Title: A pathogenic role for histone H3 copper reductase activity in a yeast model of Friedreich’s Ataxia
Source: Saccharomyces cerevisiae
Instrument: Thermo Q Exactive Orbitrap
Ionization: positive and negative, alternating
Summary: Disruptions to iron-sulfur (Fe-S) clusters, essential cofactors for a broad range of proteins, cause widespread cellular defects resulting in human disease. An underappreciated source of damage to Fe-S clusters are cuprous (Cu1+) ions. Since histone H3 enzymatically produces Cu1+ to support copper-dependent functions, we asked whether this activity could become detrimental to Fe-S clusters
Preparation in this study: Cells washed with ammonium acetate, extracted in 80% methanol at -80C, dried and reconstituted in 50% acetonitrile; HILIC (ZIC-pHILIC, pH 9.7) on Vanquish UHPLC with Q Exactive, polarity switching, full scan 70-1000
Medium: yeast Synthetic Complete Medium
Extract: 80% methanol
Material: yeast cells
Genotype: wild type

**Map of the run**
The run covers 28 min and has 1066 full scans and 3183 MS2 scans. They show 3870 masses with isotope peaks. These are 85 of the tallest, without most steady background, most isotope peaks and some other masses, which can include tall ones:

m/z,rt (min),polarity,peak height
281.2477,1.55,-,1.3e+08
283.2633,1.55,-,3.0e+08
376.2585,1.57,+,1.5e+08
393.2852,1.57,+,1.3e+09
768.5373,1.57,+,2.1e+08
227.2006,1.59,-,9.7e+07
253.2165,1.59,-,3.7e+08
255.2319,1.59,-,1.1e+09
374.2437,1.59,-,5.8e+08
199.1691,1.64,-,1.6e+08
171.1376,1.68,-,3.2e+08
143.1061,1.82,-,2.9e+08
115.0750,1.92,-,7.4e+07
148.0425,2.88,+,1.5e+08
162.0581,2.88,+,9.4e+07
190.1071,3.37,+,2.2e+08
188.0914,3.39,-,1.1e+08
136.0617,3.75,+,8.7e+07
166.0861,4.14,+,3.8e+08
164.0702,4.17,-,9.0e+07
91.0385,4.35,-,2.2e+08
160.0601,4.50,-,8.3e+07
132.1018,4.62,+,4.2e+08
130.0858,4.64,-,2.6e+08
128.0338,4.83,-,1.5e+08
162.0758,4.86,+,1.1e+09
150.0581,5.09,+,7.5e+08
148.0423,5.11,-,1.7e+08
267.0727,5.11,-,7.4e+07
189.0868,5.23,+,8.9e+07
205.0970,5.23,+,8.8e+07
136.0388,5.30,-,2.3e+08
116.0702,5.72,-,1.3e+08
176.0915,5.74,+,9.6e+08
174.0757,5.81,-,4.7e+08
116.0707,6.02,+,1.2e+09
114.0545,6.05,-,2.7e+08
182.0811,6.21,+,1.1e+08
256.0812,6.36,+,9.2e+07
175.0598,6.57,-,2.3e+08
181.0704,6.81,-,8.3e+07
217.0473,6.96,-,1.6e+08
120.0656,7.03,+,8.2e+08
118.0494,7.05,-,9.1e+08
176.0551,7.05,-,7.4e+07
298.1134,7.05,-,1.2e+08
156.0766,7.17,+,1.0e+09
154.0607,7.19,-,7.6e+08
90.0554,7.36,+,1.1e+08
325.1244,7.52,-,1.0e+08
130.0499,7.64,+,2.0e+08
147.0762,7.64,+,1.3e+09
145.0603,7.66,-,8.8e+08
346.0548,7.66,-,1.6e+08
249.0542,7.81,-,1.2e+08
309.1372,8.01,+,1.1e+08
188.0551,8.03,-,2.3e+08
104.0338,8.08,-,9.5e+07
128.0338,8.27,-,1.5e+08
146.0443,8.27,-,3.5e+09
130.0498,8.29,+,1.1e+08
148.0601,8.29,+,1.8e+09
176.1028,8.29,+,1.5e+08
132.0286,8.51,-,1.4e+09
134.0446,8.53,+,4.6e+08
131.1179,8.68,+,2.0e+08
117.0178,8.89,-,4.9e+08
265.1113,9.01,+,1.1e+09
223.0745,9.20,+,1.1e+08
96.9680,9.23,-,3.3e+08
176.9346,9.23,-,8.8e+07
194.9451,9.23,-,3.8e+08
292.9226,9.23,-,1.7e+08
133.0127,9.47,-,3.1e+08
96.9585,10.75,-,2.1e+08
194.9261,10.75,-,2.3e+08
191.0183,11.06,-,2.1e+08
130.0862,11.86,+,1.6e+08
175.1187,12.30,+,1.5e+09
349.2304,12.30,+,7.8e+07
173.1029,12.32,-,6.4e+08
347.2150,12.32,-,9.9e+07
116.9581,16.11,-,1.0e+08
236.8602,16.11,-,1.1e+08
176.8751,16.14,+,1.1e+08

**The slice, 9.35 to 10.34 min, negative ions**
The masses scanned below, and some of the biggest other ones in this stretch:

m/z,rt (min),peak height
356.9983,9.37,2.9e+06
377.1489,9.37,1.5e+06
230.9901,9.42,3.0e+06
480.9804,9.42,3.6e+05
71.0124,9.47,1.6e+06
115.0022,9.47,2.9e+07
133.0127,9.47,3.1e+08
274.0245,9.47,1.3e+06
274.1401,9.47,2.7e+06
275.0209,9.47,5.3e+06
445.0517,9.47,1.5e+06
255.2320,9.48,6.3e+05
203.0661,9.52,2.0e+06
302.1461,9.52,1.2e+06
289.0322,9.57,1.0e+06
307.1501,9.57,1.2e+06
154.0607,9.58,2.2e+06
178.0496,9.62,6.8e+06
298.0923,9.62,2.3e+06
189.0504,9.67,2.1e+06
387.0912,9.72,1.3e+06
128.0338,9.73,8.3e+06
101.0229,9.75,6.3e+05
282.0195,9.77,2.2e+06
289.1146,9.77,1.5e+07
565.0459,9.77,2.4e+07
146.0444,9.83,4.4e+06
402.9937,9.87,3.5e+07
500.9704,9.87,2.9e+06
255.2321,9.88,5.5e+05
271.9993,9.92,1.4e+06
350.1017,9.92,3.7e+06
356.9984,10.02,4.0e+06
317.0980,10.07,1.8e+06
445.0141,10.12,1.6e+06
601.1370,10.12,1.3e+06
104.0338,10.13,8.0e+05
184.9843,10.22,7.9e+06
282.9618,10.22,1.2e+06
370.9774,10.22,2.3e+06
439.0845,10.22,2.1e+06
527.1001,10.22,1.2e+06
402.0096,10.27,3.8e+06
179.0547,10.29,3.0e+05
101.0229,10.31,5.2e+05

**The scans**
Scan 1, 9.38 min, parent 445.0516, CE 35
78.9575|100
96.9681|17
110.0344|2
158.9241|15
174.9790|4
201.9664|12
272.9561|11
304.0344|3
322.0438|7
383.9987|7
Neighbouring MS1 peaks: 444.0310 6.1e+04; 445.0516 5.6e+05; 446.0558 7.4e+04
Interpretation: Likely Cdp-ethanolamine, NCCOP(=O)(O)OP(=O)(O)OCC1OC(n2ccc(N)nc2=O)C(O)C1O (C11H20N4O11P2, [M-H]-). Some main peaks are unassigned, so the spectrum may be mixed.

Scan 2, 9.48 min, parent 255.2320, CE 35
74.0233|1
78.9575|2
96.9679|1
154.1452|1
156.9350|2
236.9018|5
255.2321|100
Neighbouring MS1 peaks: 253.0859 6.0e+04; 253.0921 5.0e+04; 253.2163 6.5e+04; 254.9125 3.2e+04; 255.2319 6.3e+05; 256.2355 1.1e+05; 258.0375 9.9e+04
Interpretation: Tentative composition C16H31O2-.

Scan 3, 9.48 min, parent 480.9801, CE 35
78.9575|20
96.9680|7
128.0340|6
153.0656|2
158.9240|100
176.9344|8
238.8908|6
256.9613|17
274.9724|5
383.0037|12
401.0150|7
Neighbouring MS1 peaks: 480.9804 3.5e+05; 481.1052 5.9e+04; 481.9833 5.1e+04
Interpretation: [M-H]- of C10H17N2O14P3; best candidate, uncertain: TTP, Cc1cn(C2CC(O)C(COP(=O)(O)OP(=O)(O)OP(=O)(O)O)O2)c(=O)[nH]c1=O. Some main peaks are unassigned, so the spectrum may be mixed.

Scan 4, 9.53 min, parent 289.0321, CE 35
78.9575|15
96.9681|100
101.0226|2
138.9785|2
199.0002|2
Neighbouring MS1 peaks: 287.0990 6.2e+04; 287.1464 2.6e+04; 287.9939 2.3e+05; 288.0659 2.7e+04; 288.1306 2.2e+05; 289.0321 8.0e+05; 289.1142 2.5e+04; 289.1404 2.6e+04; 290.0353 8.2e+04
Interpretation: The ion is C7H14O10P-. A better scan would help confirm this. Some main peaks are unassigned, so the spectrum may be mixed.

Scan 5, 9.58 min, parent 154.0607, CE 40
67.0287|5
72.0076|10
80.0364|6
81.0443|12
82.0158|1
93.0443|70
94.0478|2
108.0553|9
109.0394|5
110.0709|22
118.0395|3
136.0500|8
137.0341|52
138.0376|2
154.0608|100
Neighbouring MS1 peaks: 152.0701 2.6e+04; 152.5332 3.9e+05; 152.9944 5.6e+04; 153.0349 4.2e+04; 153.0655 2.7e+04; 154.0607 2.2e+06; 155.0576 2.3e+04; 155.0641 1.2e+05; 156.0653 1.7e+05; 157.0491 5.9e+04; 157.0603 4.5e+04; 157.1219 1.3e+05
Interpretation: Tentative composition C6H8N3O2-. The call may need more than this one scan.

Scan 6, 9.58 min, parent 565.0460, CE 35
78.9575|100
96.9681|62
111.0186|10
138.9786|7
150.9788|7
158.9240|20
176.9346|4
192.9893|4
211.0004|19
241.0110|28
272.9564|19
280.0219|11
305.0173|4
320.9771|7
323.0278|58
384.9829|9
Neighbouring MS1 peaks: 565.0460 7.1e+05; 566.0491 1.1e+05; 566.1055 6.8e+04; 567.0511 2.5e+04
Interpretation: The ion is C15H23N2O17P2-. Some main peaks are unassigned, so the spectrum may be mixed.

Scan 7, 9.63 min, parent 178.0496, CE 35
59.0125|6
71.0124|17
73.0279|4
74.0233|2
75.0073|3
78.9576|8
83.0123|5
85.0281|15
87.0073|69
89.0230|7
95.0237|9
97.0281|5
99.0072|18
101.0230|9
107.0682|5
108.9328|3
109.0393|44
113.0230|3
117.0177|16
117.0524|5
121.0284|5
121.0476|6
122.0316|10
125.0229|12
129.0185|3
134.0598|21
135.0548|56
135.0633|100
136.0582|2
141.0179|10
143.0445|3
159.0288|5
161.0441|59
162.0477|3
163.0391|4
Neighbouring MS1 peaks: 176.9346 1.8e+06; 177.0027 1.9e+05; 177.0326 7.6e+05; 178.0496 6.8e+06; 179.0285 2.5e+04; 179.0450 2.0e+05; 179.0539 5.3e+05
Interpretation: Tentative composition C9H8NO3-. The call may need more than this one scan. Some main peaks are unassigned, so the spectrum may be mixed.

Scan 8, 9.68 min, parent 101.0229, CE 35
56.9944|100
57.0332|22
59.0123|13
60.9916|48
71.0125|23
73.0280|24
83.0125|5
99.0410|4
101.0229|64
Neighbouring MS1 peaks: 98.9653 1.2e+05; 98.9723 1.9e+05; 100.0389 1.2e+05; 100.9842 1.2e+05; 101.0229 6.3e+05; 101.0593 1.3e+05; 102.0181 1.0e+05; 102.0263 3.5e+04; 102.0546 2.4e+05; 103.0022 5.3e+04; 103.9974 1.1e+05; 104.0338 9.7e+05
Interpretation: Losses from the precursor: CO to 73.0280, CH2O to 71.0125, C2H2O to 59.0123, CO2 to 57.0332.

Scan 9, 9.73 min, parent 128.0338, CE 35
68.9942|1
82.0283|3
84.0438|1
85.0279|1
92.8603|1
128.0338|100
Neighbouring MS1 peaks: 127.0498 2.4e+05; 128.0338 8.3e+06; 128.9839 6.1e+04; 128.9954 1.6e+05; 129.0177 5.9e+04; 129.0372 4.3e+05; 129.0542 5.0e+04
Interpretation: Losses from the precursor: HNCO to 85.0279, CO2 to 84.0438, CH2O2 to 82.0283.

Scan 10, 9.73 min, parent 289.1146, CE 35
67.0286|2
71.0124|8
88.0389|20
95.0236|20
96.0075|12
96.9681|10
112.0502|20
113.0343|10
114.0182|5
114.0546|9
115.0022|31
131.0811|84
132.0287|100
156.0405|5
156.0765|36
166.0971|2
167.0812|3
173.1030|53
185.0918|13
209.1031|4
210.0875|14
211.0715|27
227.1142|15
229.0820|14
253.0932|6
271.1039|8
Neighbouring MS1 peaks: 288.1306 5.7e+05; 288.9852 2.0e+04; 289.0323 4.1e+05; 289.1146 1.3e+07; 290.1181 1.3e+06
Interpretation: [M-H]- of Argininosuccinic acid (C10H18N4O6); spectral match. N=C(NCCCC(N)C(=O)O)NC(CC(=O)O)C(=O)O. Compound class: Carboxylic acids and derivatives.
Assigned peaks:
- 156.0765: C6H10N3O2- from *C(=N)NCCCC(N)C(=O)O
- 173.1030: C6H13N4O2- from *NC(=N)NCCCC(N)C(=O)O
- 185.0918: C8H13N2O3-
- 210.0875: C9H12N3O3- (loss of CH5NO3)
- 211.0715: C9H11N2O4- (loss of CH6N2O2)
- 227.1142: C9H15N4O3- (loss of CH2O3)
- 229.0820: C9H13N2O5- (loss of CH4N2O)
- 271.1039: C10H15N4O5- (loss of H2O)

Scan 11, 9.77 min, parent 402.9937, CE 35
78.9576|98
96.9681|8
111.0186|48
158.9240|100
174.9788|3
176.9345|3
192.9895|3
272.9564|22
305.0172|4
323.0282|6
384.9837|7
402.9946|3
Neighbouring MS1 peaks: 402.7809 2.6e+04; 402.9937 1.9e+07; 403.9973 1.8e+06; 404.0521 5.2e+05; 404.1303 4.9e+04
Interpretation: [M-H]- of C9H14N2O12P2; best candidate, uncertain: Uridine 5'-diphosphate, O=c1ccn(C2OC(COP(=O)(O)OP(=O)(O)O)C(O)C2O)c(=O)[nH]1. Some main peaks are unassigned, so the spectrum may be mixed.

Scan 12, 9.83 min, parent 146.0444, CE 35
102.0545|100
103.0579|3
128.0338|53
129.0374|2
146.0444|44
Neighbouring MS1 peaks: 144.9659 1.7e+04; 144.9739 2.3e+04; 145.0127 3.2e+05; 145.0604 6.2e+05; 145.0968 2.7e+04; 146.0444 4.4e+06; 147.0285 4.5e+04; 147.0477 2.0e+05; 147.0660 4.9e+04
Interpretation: Losses from the precursor: H2O to 128.0338, CO2 to 102.0545.

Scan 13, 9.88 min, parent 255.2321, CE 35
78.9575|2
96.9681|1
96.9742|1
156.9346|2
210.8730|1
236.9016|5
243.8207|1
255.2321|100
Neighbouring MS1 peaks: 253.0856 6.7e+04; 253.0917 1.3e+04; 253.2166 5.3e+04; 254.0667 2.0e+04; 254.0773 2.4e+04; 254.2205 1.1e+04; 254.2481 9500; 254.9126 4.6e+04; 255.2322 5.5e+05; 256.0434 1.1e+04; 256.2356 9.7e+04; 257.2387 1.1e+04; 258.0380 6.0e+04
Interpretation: Tentative composition C16H31O2-.

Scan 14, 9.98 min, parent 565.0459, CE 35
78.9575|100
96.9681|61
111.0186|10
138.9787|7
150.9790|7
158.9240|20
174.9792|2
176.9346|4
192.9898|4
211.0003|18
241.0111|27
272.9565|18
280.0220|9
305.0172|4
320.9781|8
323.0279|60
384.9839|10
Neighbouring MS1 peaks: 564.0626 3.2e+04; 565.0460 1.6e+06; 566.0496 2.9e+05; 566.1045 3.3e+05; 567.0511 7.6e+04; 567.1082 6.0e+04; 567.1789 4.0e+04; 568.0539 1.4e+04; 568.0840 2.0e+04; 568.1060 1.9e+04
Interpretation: The ion is C15H23N2O17P2-. Some main peaks are unassigned, so the spectrum may be mixed.

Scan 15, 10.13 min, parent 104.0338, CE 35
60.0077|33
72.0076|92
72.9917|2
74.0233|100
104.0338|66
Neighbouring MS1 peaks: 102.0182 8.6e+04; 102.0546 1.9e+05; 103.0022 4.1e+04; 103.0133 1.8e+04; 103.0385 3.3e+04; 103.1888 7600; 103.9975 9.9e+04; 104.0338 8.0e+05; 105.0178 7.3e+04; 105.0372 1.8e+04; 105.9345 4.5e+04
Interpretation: Losses from the precursor: CH2O to 74.0233, CH4O to 72.0076.

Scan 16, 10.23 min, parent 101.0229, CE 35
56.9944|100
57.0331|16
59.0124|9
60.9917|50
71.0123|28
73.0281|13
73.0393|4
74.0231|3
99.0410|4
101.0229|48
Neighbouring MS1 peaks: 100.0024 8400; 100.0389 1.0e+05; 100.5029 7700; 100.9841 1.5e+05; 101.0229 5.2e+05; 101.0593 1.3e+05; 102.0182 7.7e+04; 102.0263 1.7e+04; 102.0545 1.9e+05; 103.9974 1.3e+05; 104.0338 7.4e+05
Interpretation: Losses from the precursor: CO to 73.0281, CH2O to 71.0123, CO2 to 57.0331.

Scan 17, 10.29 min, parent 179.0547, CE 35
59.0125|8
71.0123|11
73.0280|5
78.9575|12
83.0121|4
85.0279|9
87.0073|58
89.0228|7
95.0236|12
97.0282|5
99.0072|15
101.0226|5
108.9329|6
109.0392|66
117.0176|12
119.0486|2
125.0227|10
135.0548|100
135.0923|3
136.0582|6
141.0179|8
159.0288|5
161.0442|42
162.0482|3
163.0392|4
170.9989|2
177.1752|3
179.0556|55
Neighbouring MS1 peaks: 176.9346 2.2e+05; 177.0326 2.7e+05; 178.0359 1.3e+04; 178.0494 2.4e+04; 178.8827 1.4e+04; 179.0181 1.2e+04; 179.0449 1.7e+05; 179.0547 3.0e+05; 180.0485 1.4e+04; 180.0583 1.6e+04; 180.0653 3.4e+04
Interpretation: The ion is C6H11O6-. Some main peaks are unassigned, so the spectrum may be mixed.

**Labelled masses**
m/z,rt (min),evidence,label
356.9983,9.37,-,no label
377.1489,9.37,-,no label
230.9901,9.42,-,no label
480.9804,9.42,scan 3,"tentatively TTP, C10H17N2O14P3 [M-H]- (the spectrum may be mixed)"
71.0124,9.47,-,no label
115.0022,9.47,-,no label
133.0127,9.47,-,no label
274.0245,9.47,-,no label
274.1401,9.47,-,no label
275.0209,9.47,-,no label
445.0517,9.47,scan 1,"likely Cdp-ethanolamine, C11H20N4O11P2 [M-H]- (the spectrum may be mixed)"
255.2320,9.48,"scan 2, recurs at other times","tentatively C16H31O2- (perhaps background, or a peak's tail)"
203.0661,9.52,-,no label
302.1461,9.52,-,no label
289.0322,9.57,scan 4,probably C7H14O10P- (the spectrum may be mixed)
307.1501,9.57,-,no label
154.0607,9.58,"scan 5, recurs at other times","tentatively C6H8N3O2- (perhaps background, or a peak's tail)"
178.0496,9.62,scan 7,tentatively C9H8NO3- (the spectrum may be mixed)
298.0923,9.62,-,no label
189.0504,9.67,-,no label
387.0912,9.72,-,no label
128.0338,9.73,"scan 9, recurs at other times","no label (perhaps background, or a peak's tail)"
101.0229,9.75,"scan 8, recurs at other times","no label (perhaps background, or a peak's tail)"
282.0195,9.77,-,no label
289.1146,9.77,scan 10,"putatively Argininosuccinic acid, C10H18N4O6 [M-H]-"
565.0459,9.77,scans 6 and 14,probably C15H23N2O17P2- (the spectrum may be mixed)
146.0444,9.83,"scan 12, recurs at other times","no label (perhaps background, or a peak's tail)"
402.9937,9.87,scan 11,"tentatively Uridine 5'-diphosphate, C9H14N2O12P2 [M-H]- (the spectrum may be mixed)"
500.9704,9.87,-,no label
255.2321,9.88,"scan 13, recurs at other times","tentatively C16H31O2- (perhaps background, or a peak's tail)"
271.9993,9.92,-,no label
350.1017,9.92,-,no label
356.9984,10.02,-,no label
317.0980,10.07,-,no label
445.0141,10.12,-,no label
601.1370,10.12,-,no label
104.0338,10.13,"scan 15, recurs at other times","no label (perhaps background, or a peak's tail)"
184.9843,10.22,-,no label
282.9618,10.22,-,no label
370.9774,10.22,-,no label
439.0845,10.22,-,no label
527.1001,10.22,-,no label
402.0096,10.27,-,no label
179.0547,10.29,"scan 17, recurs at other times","probably C6H11O6- (the spectrum may be mixed) (perhaps background, or a peak's tail)"
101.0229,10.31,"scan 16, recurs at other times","no label (perhaps background, or a peak's tail)"